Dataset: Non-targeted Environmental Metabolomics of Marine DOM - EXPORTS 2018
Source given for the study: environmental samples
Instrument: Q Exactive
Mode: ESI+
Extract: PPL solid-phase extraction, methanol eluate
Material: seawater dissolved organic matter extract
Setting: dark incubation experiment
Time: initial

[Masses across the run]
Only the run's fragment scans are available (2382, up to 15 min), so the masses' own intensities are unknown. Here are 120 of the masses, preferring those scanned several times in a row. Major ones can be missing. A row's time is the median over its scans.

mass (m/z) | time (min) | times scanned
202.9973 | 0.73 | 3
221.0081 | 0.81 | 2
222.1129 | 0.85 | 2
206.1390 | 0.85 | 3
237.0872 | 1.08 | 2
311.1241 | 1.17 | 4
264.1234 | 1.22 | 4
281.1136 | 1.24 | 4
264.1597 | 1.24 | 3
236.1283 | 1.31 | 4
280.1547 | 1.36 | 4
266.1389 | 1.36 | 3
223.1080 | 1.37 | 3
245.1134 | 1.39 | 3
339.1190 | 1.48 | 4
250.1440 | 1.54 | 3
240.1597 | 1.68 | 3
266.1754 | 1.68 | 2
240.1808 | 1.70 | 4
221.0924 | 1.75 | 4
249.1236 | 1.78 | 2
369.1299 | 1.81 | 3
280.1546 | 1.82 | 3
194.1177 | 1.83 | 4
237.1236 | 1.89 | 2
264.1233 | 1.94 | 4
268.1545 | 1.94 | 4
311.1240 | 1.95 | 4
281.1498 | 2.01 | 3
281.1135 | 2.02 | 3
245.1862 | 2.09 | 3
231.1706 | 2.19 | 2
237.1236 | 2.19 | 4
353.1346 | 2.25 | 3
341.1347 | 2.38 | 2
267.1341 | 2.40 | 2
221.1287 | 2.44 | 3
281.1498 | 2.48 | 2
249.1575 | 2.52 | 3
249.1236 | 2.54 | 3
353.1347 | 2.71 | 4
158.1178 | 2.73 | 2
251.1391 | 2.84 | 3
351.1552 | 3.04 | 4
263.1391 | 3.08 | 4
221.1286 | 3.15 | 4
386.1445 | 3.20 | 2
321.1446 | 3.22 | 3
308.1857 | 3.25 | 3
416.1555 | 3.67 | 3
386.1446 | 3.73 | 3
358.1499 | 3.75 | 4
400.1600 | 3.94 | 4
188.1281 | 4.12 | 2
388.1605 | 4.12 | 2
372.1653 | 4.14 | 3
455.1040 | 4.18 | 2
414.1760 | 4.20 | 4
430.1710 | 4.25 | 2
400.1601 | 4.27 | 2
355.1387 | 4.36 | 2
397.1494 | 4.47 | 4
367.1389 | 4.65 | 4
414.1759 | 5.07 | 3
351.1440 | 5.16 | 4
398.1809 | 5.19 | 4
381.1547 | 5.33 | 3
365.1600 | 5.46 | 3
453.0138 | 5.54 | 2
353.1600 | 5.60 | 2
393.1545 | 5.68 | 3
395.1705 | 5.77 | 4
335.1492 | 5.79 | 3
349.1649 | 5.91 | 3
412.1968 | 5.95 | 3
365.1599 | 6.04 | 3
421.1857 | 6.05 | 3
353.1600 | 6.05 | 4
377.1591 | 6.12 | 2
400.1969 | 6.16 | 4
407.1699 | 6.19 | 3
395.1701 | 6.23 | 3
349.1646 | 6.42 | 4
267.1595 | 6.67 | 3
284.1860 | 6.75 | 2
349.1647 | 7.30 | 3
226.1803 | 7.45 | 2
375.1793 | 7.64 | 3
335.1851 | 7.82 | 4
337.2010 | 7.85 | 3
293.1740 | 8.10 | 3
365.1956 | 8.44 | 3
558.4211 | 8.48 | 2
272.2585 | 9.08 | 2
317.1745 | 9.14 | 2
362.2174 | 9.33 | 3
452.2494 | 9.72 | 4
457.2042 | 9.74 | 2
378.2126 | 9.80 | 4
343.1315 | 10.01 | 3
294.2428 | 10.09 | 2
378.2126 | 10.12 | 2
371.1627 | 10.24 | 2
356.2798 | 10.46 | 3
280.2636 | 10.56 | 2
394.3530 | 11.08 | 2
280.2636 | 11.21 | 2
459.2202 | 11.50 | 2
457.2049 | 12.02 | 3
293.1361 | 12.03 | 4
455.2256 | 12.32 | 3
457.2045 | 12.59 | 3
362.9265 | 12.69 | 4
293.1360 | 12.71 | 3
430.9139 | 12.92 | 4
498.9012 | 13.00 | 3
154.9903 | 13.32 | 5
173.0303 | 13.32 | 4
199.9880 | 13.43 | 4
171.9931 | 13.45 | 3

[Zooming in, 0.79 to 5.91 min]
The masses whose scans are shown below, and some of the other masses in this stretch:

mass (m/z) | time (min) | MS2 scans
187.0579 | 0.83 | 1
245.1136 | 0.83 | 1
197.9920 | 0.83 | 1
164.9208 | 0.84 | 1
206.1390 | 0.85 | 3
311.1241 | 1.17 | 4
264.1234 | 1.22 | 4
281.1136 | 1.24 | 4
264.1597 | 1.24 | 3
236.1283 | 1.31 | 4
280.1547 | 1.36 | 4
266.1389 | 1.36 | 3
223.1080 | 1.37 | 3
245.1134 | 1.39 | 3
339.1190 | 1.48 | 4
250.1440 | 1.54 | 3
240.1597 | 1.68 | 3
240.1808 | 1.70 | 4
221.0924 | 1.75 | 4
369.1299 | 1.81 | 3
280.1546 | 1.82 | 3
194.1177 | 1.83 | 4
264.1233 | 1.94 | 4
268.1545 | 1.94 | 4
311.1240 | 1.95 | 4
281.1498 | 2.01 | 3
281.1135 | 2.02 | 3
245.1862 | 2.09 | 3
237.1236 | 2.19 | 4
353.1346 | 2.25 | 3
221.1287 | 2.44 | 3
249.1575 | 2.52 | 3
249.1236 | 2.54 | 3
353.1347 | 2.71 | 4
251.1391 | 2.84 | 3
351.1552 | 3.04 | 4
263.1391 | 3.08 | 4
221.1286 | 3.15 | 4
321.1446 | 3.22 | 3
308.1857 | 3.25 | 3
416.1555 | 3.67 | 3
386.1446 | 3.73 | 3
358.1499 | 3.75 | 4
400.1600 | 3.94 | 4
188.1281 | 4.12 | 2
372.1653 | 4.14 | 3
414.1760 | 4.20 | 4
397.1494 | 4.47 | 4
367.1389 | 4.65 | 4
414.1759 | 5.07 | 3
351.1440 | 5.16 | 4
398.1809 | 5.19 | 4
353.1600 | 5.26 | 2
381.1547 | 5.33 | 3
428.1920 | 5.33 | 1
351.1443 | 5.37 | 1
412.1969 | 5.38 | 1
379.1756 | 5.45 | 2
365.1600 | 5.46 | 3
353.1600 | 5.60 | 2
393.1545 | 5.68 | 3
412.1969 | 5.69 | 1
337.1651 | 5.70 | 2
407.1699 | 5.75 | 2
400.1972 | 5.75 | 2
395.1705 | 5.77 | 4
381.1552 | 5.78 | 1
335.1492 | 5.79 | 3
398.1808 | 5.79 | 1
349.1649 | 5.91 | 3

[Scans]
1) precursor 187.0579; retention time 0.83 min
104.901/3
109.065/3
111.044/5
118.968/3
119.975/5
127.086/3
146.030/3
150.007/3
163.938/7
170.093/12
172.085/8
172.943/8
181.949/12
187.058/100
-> Best ion formula, uncertain: C6H12NaO5+. This scan alone may not settle the call.

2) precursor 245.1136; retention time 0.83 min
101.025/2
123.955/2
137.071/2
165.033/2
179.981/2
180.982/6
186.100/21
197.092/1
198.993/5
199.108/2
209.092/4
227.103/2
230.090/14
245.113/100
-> [M+H]+ of C10H16N2O5; best candidate, uncertain: Palythine, COC1=C(N)CC(O)(CO)CC1=NCC(=O)O. Class: Carboxylic acids and derivatives.
Peak formulas, by exact mass:
m/z 245.113 C10H17N2O5+ (precursor)
m/z 230.090 C9H14N2O5+•
m/z 227.103 C10H15N2O4+ loss of H2O
m/z 209.092 C10H13N2O3+ loss of 2 H2O
m/z 199.108 C9H15N2O3+ loss of CH2O2
m/z 197.092 C9H13N2O3+ loss of CH4O2
m/z 137.071 C7H9N2O+ loss of C3H8O4
Chance of each structure for C10H16N2O5 [M+H]+:
Palythine, COC1=C(N)CC(O)(CO)CC1=NCC(=O)O (0.55)
none of these (0.45)

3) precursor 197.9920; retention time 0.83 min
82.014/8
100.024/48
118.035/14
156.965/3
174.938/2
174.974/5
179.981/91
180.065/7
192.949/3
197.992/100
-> Precursor loses H2O to 179.981, SO3 to 118.035.

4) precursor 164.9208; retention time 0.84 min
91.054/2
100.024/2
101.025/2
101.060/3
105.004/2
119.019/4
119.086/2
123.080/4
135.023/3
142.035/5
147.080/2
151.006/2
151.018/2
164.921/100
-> Unknown.

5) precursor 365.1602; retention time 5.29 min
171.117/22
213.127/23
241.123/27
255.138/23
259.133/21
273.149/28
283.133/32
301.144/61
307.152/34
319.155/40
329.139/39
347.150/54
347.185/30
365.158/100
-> Ion formula C19H25O7+; adduct and structure open.
Peak formulas, by exact mass:
m/z 365.158 C19H25O7+ (precursor)
m/z 347.150 C19H23O6+ loss of H2O
m/z 329.139 C19H21O5+ loss of 2 H2O
m/z 319.155 C18H23O5+ loss of CH2O2
m/z 301.144 C18H21O4+ loss of CH2O2 + H2O
m/z 283.133 C18H19O3+
m/z 273.149 C17H21O3+ loss of C2H4O4
m/z 259.133 C16H19O3+ loss of C3H6O4
m/z 255.138 C17H19O2+ loss of C2H6O5
m/z 241.123 C16H17O2+ loss of C3H8O5
m/z 213.127 C15H17O+ loss of C4H8O6
m/z 171.117 C13H15+ loss of C6H10O7

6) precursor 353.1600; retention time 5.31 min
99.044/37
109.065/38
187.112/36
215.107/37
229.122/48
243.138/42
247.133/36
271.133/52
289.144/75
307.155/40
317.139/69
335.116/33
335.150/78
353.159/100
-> Ion C18H25O7+, likely [M+H]+ of C18H24O7; structure open.
Peak formulas, by exact mass:
m/z 353.159 C18H25O7+ (precursor)
m/z 335.150 C18H23O6+ loss of H2O
m/z 317.139 C18H21O5+ loss of 2 H2O
m/z 307.155 C17H23O5+ loss of CH2O2
m/z 289.144 C17H21O4+ loss of CH2O2 + H2O
m/z 271.133 C17H19O3+
m/z 247.133 C15H19O3+ loss of C3H6O4
m/z 243.138 C16H19O2+ loss of C2H6O5
m/z 229.122 C15H17O2+ loss of C3H8O5
m/z 215.107 C14H15O2+ loss of C4H10O5
m/z 187.112 C13H15O+ loss of C5H10O6
m/z 109.065 C7H9O+
m/z 99.044 C5H7O2+

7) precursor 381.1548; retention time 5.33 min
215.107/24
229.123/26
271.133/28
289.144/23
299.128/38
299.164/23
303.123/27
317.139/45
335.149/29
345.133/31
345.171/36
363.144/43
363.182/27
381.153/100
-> Ion formula C19H25O8+; adduct and structure open.
Peak formulas, by exact mass:
m/z 381.153 C19H25O8+ (precursor)
m/z 363.144 C19H23O7+ loss of H2O
m/z 345.133 C19H21O6+ loss of 2 H2O
m/z 335.149 C18H23O6+ loss of CH2O2
m/z 317.139 C18H21O5+ loss of CH2O2 + H2O
m/z 303.123 C17H19O5+ loss of C2H6O3
m/z 299.128 C18H19O4+
m/z 289.144 C17H21O4+ loss of C2H4O4
m/z 271.133 C17H19O3+ loss of C2H6O5
m/z 229.123 C15H17O2+ loss of C4H8O6
m/z 215.107 C14H15O2+ loss of C5H10O6

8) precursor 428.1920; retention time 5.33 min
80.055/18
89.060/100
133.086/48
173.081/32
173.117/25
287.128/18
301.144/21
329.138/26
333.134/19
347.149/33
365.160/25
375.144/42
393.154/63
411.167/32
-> Ion C20H30NO9+, likely [M+NH4]+ of C20H26O9; structure open.
Peak formulas, by exact mass:
m/z 393.154 C20H25O8+ loss of H2O + NH3
m/z 375.144 C20H23O7+ loss of 2 H2O + NH3
m/z 365.160 C19H25O7+ loss of CH5NO2
m/z 347.149 C19H23O6+
m/z 333.134 C18H21O6+
m/z 329.138 C19H21O5+
m/z 301.144 C18H21O4+
m/z 287.128 C17H19O4+
m/z 173.117 C9H17O3+
m/z 173.081 C8H13O4+
m/z 133.086 C6H13O3+
m/z 89.060 C4H9O2+

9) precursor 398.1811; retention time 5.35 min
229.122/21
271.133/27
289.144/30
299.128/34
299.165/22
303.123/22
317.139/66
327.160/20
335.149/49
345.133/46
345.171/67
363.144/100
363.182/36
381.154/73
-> Ion C19H28NO8+, likely [M+NH4]+ of C19H24O8; structure open.
Peak formulas, by exact mass:
m/z 363.144 C19H23O7+ loss of H2O + NH3
m/z 345.133 C19H21O6+ loss of 2 H2O + NH3
m/z 335.149 C18H23O6+ loss of CH5NO2
m/z 317.139 C18H21O5+
m/z 303.123 C17H19O5+
m/z 299.128 C18H19O4+
m/z 289.144 C17H21O4+ loss of C2H7NO4
m/z 271.133 C17H19O3+
m/z 229.122 C15H17O2+ loss of C4H11NO6

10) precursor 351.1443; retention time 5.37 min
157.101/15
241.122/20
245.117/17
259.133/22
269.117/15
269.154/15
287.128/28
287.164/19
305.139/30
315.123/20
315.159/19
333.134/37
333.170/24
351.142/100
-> Ion C18H23O7+, likely [M+H]+ of C18H22O7; structure open.
Peak formulas, by exact mass:
m/z 351.142 C18H23O7+ (precursor)
m/z 333.134 C18H21O6+ loss of H2O
m/z 315.123 C18H19O5+ loss of 2 H2O
m/z 305.139 C17H21O5+ loss of CH2O2
m/z 287.128 C17H19O4+ loss of CH2O2 + H2O
m/z 269.117 C17H17O3+
m/z 259.133 C16H19O3+ loss of C2H4O4
m/z 245.117 C15H17O3+ loss of C3H6O4
m/z 241.122 C16H17O2+ loss of C2H6O5
m/z 157.101 C12H13+ loss of C6H10O7

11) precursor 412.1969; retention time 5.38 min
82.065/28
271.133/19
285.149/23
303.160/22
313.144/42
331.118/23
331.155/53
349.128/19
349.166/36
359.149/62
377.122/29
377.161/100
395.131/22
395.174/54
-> Ion formula C20H30NO8+; adduct and structure open.
Peak formulas, by exact mass:
m/z 377.161 C20H25O7+ loss of H2O + NH3
m/z 359.149 C20H23O6+ loss of 2 H2O + NH3
m/z 349.166 C19H25O6+ loss of CH5NO2
m/z 349.128 C18H21O7+
m/z 331.155 C19H23O5+
m/z 331.118 C18H19O6+
m/z 313.144 C19H21O4+
m/z 303.160 C18H23O4+ loss of C2H7NO4
m/z 285.149 C18H21O3+
m/z 271.133 C17H19O3+

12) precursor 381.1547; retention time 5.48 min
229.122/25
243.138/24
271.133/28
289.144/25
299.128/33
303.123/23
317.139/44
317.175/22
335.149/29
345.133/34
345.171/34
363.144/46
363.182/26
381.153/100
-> Ion formula C19H25O8+; adduct and structure open.
Peak formulas, by exact mass:
m/z 381.153 C19H25O8+ (precursor)
m/z 363.144 C19H23O7+ loss of H2O
m/z 345.133 C19H21O6+ loss of 2 H2O
m/z 335.149 C18H23O6+ loss of CH2O2
m/z 317.139 C18H21O5+ loss of CH2O2 + H2O
m/z 303.123 C17H19O5+ loss of C2H6O3
m/z 299.128 C18H19O4+
m/z 289.144 C17H21O4+ loss of C2H4O4
m/z 271.133 C17H19O3+ loss of C2H6O5
m/z 243.138 C16H19O2+ loss of C3H6O6
m/z 229.122 C15H17O2+ loss of C4H8O6

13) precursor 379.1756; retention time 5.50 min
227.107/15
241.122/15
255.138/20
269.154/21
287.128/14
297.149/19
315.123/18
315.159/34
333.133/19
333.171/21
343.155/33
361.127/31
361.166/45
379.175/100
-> Ion C20H27O7+, likely [M+H]+ of C20H26O7; structure open.
Peak formulas, by exact mass:
m/z 379.175 C20H27O7+ (precursor)
m/z 361.166 C20H25O6+ loss of H2O
m/z 343.155 C20H23O5+ loss of 2 H2O
m/z 333.171 C19H25O5+ loss of CH2O2
m/z 333.133 C18H21O6+ loss of C2H6O
m/z 315.159 C19H23O4+ loss of CH2O2 + H2O
m/z 315.123 C18H19O5+
m/z 297.149 C19H21O3+
m/z 287.128 C17H19O4+ loss of C3H8O3
m/z 269.154 C18H21O2+ loss of C2H6O5
m/z 255.138 C17H19O2+ loss of C3H8O5
m/z 241.122 C16H17O2+ loss of C4H10O5
m/z 227.107 C15H15O2+ loss of C5H12O5

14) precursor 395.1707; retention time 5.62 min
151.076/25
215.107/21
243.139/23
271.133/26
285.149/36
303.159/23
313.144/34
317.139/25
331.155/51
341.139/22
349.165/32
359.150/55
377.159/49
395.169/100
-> Ion C20H27O8+, likely [M+H]+ of C20H26O8; structure open.
Peak formulas, by exact mass:
m/z 395.169 C20H27O8+ (precursor)
m/z 377.159 C20H25O7+ loss of H2O
m/z 359.150 C20H23O6+ loss of 2 H2O
m/z 349.165 C19H25O6+ loss of CH2O2
m/z 341.139 C20H21O5+ loss of 3 H2O
m/z 331.155 C19H23O5+ loss of CH2O2 + H2O
m/z 317.139 C18H21O5+ loss of C2H6O3
m/z 313.144 C19H21O4+
m/z 303.159 C18H23O4+ loss of C2H4O4
m/z 285.149 C18H21O3+ loss of C2H6O5
m/z 271.133 C17H19O3+ loss of C3H8O5
m/z 243.139 C16H19O2+ loss of C4H8O6
m/z 215.107 C14H15O2+ loss of C6H12O6
m/z 151.076 C9H11O2+

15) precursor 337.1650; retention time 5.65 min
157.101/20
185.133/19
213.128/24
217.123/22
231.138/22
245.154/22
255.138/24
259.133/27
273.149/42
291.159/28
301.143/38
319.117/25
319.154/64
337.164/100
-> Ion formula C18H25O6+; adduct and structure open.
Peak formulas, by exact mass:
m/z 337.164 C18H25O6+ (precursor)
m/z 319.154 C18H23O5+ loss of H2O
m/z 301.143 C18H21O4+ loss of 2 H2O
m/z 291.159 C17H23O4+ loss of CH2O2
m/z 273.149 C17H21O3+ loss of CH2O2 + H2O
m/z 259.133 C16H19O3+ loss of C2H6O3
m/z 255.138 C17H19O2+
m/z 245.154 C16H21O2+ loss of C2H4O4
m/z 231.138 C15H19O2+ loss of C3H6O4
m/z 217.123 C14H17O2+ loss of C4H8O4
m/z 213.128 C15H17O+ loss of C3H8O5
m/z 185.133 C14H17+ loss of C4H8O6
m/z 157.101 C12H13+ loss of C6H12O6

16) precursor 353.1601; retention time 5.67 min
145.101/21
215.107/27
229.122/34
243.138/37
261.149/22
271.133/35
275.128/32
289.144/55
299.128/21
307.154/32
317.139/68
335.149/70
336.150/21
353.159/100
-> Ion C18H25O7+, likely [M+H]+ of C18H24O7; structure open.
Peak formulas, by exact mass:
m/z 353.159 C18H25O7+ (precursor)
m/z 335.149 C18H23O6+ loss of H2O
m/z 317.139 C18H21O5+ loss of 2 H2O
m/z 307.154 C17H23O5+ loss of CH2O2
m/z 299.128 C18H19O4+ loss of 3 H2O
m/z 289.144 C17H21O4+ loss of CH2O2 + H2O
m/z 275.128 C16H19O4+ loss of C2H6O3
m/z 271.133 C17H19O3+
m/z 261.149 C16H21O3+ loss of C2H4O4
m/z 243.138 C16H19O2+ loss of C2H6O5
m/z 229.122 C15H17O2+ loss of C3H8O5
m/z 215.107 C14H15O2+ loss of C4H10O5
m/z 145.101 C11H13+

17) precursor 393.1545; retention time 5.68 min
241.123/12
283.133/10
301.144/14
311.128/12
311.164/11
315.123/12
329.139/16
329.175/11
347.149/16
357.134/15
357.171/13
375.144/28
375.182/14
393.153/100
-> Ion C20H25O8+, likely [M+H]+ of C20H24O8; structure open.
Peak formulas, by exact mass:
m/z 393.153 C20H25O8+ (precursor)
m/z 375.144 C20H23O7+ loss of H2O
m/z 357.134 C20H21O6+ loss of 2 H2O
m/z 347.149 C19H23O6+ loss of CH2O2
m/z 329.139 C19H21O5+ loss of CH2O2 + H2O
m/z 315.123 C18H19O5+ loss of C2H6O3
m/z 311.128 C19H19O4+
m/z 301.144 C18H21O4+ loss of C2H4O4
m/z 283.133 C18H19O3+ loss of C2H6O5
m/z 241.123 C16H17O2+ loss of C4H8O6

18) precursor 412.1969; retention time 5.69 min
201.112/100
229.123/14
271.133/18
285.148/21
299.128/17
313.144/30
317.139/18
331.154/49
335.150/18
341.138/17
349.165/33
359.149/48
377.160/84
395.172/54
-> Elutes with scan 14, and the two masses fit one molecule, C20H26O8, as [M+H]+ there and [M+NH4]+ here. So this ion is probably C20H30NO8+.
Peak formulas, by exact mass:
m/z 377.160 C20H25O7+ loss of H2O + NH3
m/z 359.149 C20H23O6+ loss of 2 H2O + NH3
m/z 349.165 C19H25O6+ loss of CH5NO2
m/z 341.138 C20H21O5+
m/z 335.150 C18H23O6+ loss of C2H7NO2
m/z 331.154 C19H23O5+
m/z 317.139 C18H21O5+
m/z 313.144 C19H21O4+
m/z 299.128 C18H19O4+
m/z 285.148 C18H21O3+
m/z 271.133 C17H19O3+
m/z 229.123 C15H17O2+ loss of C5H13NO6
m/z 201.112 C10H17O4+

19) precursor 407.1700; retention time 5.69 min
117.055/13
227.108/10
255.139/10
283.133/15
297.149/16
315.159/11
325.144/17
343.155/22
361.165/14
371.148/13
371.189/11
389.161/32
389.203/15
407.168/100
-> Ion C21H27O8+, likely [M+H]+ of C21H26O8; structure open. Class: Prenol lipids.
Peak formulas, by exact mass:
m/z 407.168 C21H27O8+ (precursor)
m/z 389.161 C21H25O7+ loss of H2O
m/z 361.165 C20H25O6+ loss of CH2O2
m/z 343.155 C20H23O5+ loss of CH2O2 + H2O
m/z 325.144 C20H21O4+
m/z 315.159 C19H23O4+ loss of C2H4O4
m/z 297.149 C19H21O3+ loss of C2H6O5
m/z 283.133 C18H19O3+ loss of C3H8O5
m/z 255.139 C17H19O2+ loss of C4H8O6
m/z 117.055 C5H9O3+

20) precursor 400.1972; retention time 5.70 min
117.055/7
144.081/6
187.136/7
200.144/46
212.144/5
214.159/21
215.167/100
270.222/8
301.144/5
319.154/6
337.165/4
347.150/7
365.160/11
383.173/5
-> Ion formula C19H30NO8+; adduct and structure open.
Peak formulas, by exact mass:
m/z 365.160 C19H25O7+ loss of H2O + NH3
m/z 347.150 C19H23O6+ loss of 2 H2O + NH3
m/z 337.165 C18H25O6+ loss of CH5NO2
m/z 319.154 C18H23O5+
m/z 301.144 C18H21O4+
m/z 215.167 C15H21N+•
m/z 214.159 C15H20N+ loss of C4H10O8
m/z 212.144 C15H18N+
m/z 200.144 C14H18N+
m/z 117.055 C5H9O3+

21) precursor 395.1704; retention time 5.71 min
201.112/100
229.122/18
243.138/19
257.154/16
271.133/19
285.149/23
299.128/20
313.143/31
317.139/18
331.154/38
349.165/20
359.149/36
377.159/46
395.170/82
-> Ion formula C20H27O8+; adduct and structure open.
Peak formulas, by exact mass:
m/z 395.170 C20H27O8+ (precursor)
m/z 377.159 C20H25O7+ loss of H2O
m/z 359.149 C20H23O6+ loss of 2 H2O
m/z 349.165 C19H25O6+ loss of CH2O2
m/z 331.154 C19H23O5+ loss of CH2O2 + H2O
m/z 317.139 C18H21O5+ loss of C2H6O3
m/z 313.143 C19H21O4+
m/z 299.128 C18H19O4+
m/z 285.149 C18H21O3+ loss of C2H6O5
m/z 271.133 C17H19O3+ loss of C3H8O5
m/z 257.154 C17H21O2+ loss of C3H6O6
m/z 243.138 C16H19O2+ loss of C4H8O6
m/z 229.122 C15H17O2+ loss of C5H10O6
m/z 201.112 C10H17O4+ loss of C10H10O4

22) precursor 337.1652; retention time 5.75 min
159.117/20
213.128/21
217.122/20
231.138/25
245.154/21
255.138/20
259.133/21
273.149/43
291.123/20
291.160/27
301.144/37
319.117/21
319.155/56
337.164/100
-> Ion formula C18H25O6+; adduct and structure open.
Peak formulas, by exact mass:
m/z 337.164 C18H25O6+ (precursor)
m/z 319.155 C18H23O5+ loss of H2O
m/z 301.144 C18H21O4+ loss of 2 H2O
m/z 291.160 C17H23O4+ loss of CH2O2
m/z 291.123 C16H19O5+ loss of C2H6O
m/z 273.149 C17H21O3+ loss of CH2O2 + H2O
m/z 259.133 C16H19O3+ loss of C2H6O3
m/z 255.138 C17H19O2+
m/z 245.154 C16H21O2+ loss of C2H4O4
m/z 231.138 C15H19O2+ loss of C3H6O4
m/z 217.122 C14H17O2+ loss of C4H8O4
m/z 213.128 C15H17O+ loss of C3H8O5
m/z 159.117 C12H15+ loss of C6H10O6

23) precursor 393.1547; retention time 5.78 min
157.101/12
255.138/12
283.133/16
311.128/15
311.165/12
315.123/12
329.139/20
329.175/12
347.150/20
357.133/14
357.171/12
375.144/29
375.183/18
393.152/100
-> Ion C20H25O8+, likely [M+H]+ of C20H24O8; structure open.
Peak formulas, by exact mass:
m/z 393.152 C20H25O8+ (precursor)
m/z 375.144 C20H23O7+ loss of H2O
m/z 357.133 C20H21O6+ loss of 2 H2O
m/z 347.150 C19H23O6+ loss of CH2O2
m/z 329.139 C19H21O5+ loss of CH2O2 + H2O
m/z 315.123 C18H19O5+ loss of C2H6O3
m/z 311.128 C19H19O4+
m/z 283.133 C18H19O3+ loss of C2H6O5
m/z 255.138 C17H19O2+ loss of C3H6O6
m/z 157.101 C12H13+

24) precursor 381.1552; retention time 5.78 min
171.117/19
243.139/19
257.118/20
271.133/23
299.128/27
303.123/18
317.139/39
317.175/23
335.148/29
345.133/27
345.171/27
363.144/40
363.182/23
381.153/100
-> Ion C19H25O8+, likely [M+H]+ of C19H24O8; structure open.
Peak formulas, by exact mass:
m/z 381.153 C19H25O8+ (precursor)
m/z 363.144 C19H23O7+ loss of H2O
m/z 345.133 C19H21O6+ loss of 2 H2O
m/z 335.148 C18H23O6+ loss of CH2O2
m/z 317.139 C18H21O5+ loss of CH2O2 + H2O
m/z 303.123 C17H19O5+ loss of C2H6O3
m/z 299.128 C18H19O4+
m/z 271.133 C17H19O3+ loss of C2H6O5
m/z 257.118 C16H17O3+ loss of C3H8O5
m/z 243.139 C16H19O2+ loss of C3H6O6
m/z 171.117 C13H15+

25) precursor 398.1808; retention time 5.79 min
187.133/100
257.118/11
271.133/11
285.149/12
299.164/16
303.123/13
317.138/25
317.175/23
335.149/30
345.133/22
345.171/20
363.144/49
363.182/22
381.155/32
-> Comes out with scan 24, and the two masses fit one molecule, C19H24O8, as [M+H]+ there and [M+NH4]+ here. So this ion is probably C19H28NO8+.
Peak formulas, by exact mass:
m/z 381.155 C19H25O8+ loss of NH3
m/z 363.144 C19H23O7+ loss of H2O + NH3
m/z 345.133 C19H21O6+ loss of 2 H2O + NH3
m/z 335.149 C18H23O6+ loss of CH5NO2
m/z 317.138 C18H21O5+
m/z 303.123 C17H19O5+
m/z 285.149 C18H21O3+
m/z 271.133 C17H19O3+
m/z 257.118 C16H17O3+
m/z 187.133 C10H19O3+

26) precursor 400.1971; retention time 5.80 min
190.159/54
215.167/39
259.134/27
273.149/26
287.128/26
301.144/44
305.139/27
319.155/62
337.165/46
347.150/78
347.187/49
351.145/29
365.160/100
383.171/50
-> Ion formula C19H30NO8+; adduct and structure open.
Peak formulas, by exact mass:
m/z 383.171 C19H27O8+ loss of NH3
m/z 365.160 C19H25O7+ loss of H2O + NH3
m/z 351.145 C18H23O7+
m/z 347.150 C19H23O6+ loss of 2 H2O + NH3
m/z 337.165 C18H25O6+ loss of CH5NO2
m/z 319.155 C18H23O5+
m/z 305.139 C17H21O5+
m/z 301.144 C18H21O4+
m/z 287.128 C17H19O4+
m/z 273.149 C17H21O3+
m/z 259.134 C16H19O3+
m/z 215.167 C15H21N+•
m/z 190.159 C13H20N+

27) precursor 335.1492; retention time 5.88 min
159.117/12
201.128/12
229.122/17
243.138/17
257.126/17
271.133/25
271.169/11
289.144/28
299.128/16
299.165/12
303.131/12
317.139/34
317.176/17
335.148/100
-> Ion formula C18H23O6+; adduct and structure open.
Peak formulas, by exact mass:
m/z 335.148 C18H23O6+ (precursor)
m/z 317.139 C18H21O5+ loss of H2O
m/z 299.128 C18H19O4+ loss of 2 H2O
m/z 289.144 C17H21O4+ loss of CH2O2
m/z 271.133 C17H19O3+ loss of CH2O2 + H2O
m/z 243.138 C16H19O2+ loss of C2H4O4
m/z 229.122 C15H17O2+ loss of C3H6O4
m/z 201.128 C14H17O+ loss of C4H6O5
m/z 159.117 C12H15+ loss of C6H8O6

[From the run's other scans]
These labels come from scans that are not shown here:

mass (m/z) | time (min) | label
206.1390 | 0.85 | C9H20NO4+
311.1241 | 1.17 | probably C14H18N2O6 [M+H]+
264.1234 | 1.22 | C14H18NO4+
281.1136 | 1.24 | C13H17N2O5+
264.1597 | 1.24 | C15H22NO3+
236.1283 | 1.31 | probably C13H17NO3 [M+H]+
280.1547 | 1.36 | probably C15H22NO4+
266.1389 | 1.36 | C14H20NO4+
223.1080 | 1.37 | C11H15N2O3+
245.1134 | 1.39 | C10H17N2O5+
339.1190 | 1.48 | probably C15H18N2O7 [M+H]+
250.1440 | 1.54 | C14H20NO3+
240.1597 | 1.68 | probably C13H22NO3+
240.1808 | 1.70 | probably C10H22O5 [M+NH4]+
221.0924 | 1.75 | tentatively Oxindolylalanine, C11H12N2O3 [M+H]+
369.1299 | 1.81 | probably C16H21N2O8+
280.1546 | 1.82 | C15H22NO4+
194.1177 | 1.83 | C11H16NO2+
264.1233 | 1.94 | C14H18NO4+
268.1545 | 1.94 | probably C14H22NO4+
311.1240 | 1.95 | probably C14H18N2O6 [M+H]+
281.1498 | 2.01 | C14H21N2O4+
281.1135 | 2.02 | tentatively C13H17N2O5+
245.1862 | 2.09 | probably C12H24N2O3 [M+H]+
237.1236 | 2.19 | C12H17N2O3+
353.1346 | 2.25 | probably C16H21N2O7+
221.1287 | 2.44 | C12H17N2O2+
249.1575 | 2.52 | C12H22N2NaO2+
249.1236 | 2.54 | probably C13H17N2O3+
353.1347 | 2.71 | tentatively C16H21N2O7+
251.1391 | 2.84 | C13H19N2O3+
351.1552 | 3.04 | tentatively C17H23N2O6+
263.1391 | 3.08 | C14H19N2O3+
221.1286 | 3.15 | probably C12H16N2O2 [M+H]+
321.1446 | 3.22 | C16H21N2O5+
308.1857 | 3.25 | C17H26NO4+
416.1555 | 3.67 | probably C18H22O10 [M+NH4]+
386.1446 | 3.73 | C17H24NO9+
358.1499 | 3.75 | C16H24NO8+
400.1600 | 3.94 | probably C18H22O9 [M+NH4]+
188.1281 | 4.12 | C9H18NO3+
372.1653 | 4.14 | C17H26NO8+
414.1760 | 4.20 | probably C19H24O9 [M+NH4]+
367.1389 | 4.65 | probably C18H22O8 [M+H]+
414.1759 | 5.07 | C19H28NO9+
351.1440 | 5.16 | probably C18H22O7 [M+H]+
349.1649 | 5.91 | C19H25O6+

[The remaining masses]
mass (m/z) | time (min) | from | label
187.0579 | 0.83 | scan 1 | tentatively C6H12NaO5+
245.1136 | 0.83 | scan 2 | tentatively Palythine, C10H16N2O5 [M+H]+
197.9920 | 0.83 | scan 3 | not assigned
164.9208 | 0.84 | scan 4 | not assigned
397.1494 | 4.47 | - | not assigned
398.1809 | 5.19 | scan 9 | probably C19H24O8 [M+NH4]+
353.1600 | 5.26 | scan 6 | probably C18H24O7 [M+H]+
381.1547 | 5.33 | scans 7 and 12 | C19H25O8+
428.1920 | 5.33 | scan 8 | probably C20H26O9 [M+NH4]+
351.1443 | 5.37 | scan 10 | probably C18H22O7 [M+H]+
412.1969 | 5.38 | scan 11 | C20H30NO8+
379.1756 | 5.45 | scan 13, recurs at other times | probably C20H26O7 [M+H]+ (perhaps background, or a peak's tail)
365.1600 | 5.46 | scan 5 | C19H25O7+
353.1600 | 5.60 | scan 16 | probably C18H24O7 [M+H]+
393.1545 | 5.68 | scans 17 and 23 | probably C20H24O8 [M+H]+
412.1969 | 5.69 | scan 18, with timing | probably [M+NH4]+ of the molecule that gives 395.1705 (C20H26O8)
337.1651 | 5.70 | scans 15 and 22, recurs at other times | C18H25O6+ (perhaps background, or a peak's tail)
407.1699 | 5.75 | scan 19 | probably C21H26O8 [M+H]+
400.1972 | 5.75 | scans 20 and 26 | C19H30NO8+
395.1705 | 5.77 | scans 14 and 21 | probably C20H26O8 [M+H]+
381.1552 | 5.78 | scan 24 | probably C19H24O8 [M+H]+
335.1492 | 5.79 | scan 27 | C18H23O6+
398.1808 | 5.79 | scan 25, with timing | probably [M+NH4]+ of the molecule that gives 381.1552 (C19H24O8)

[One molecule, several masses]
- At 5.77 min, 2 masses probably come from one molecule, C20H26O8: 395.1705 [M+H]+ and 412.1969 [M+NH4]+.
- At 5.78 min, 2 masses probably come from one molecule, C19H24O8: 381.1552 [M+H]+ and 398.1808 [M+NH4]+.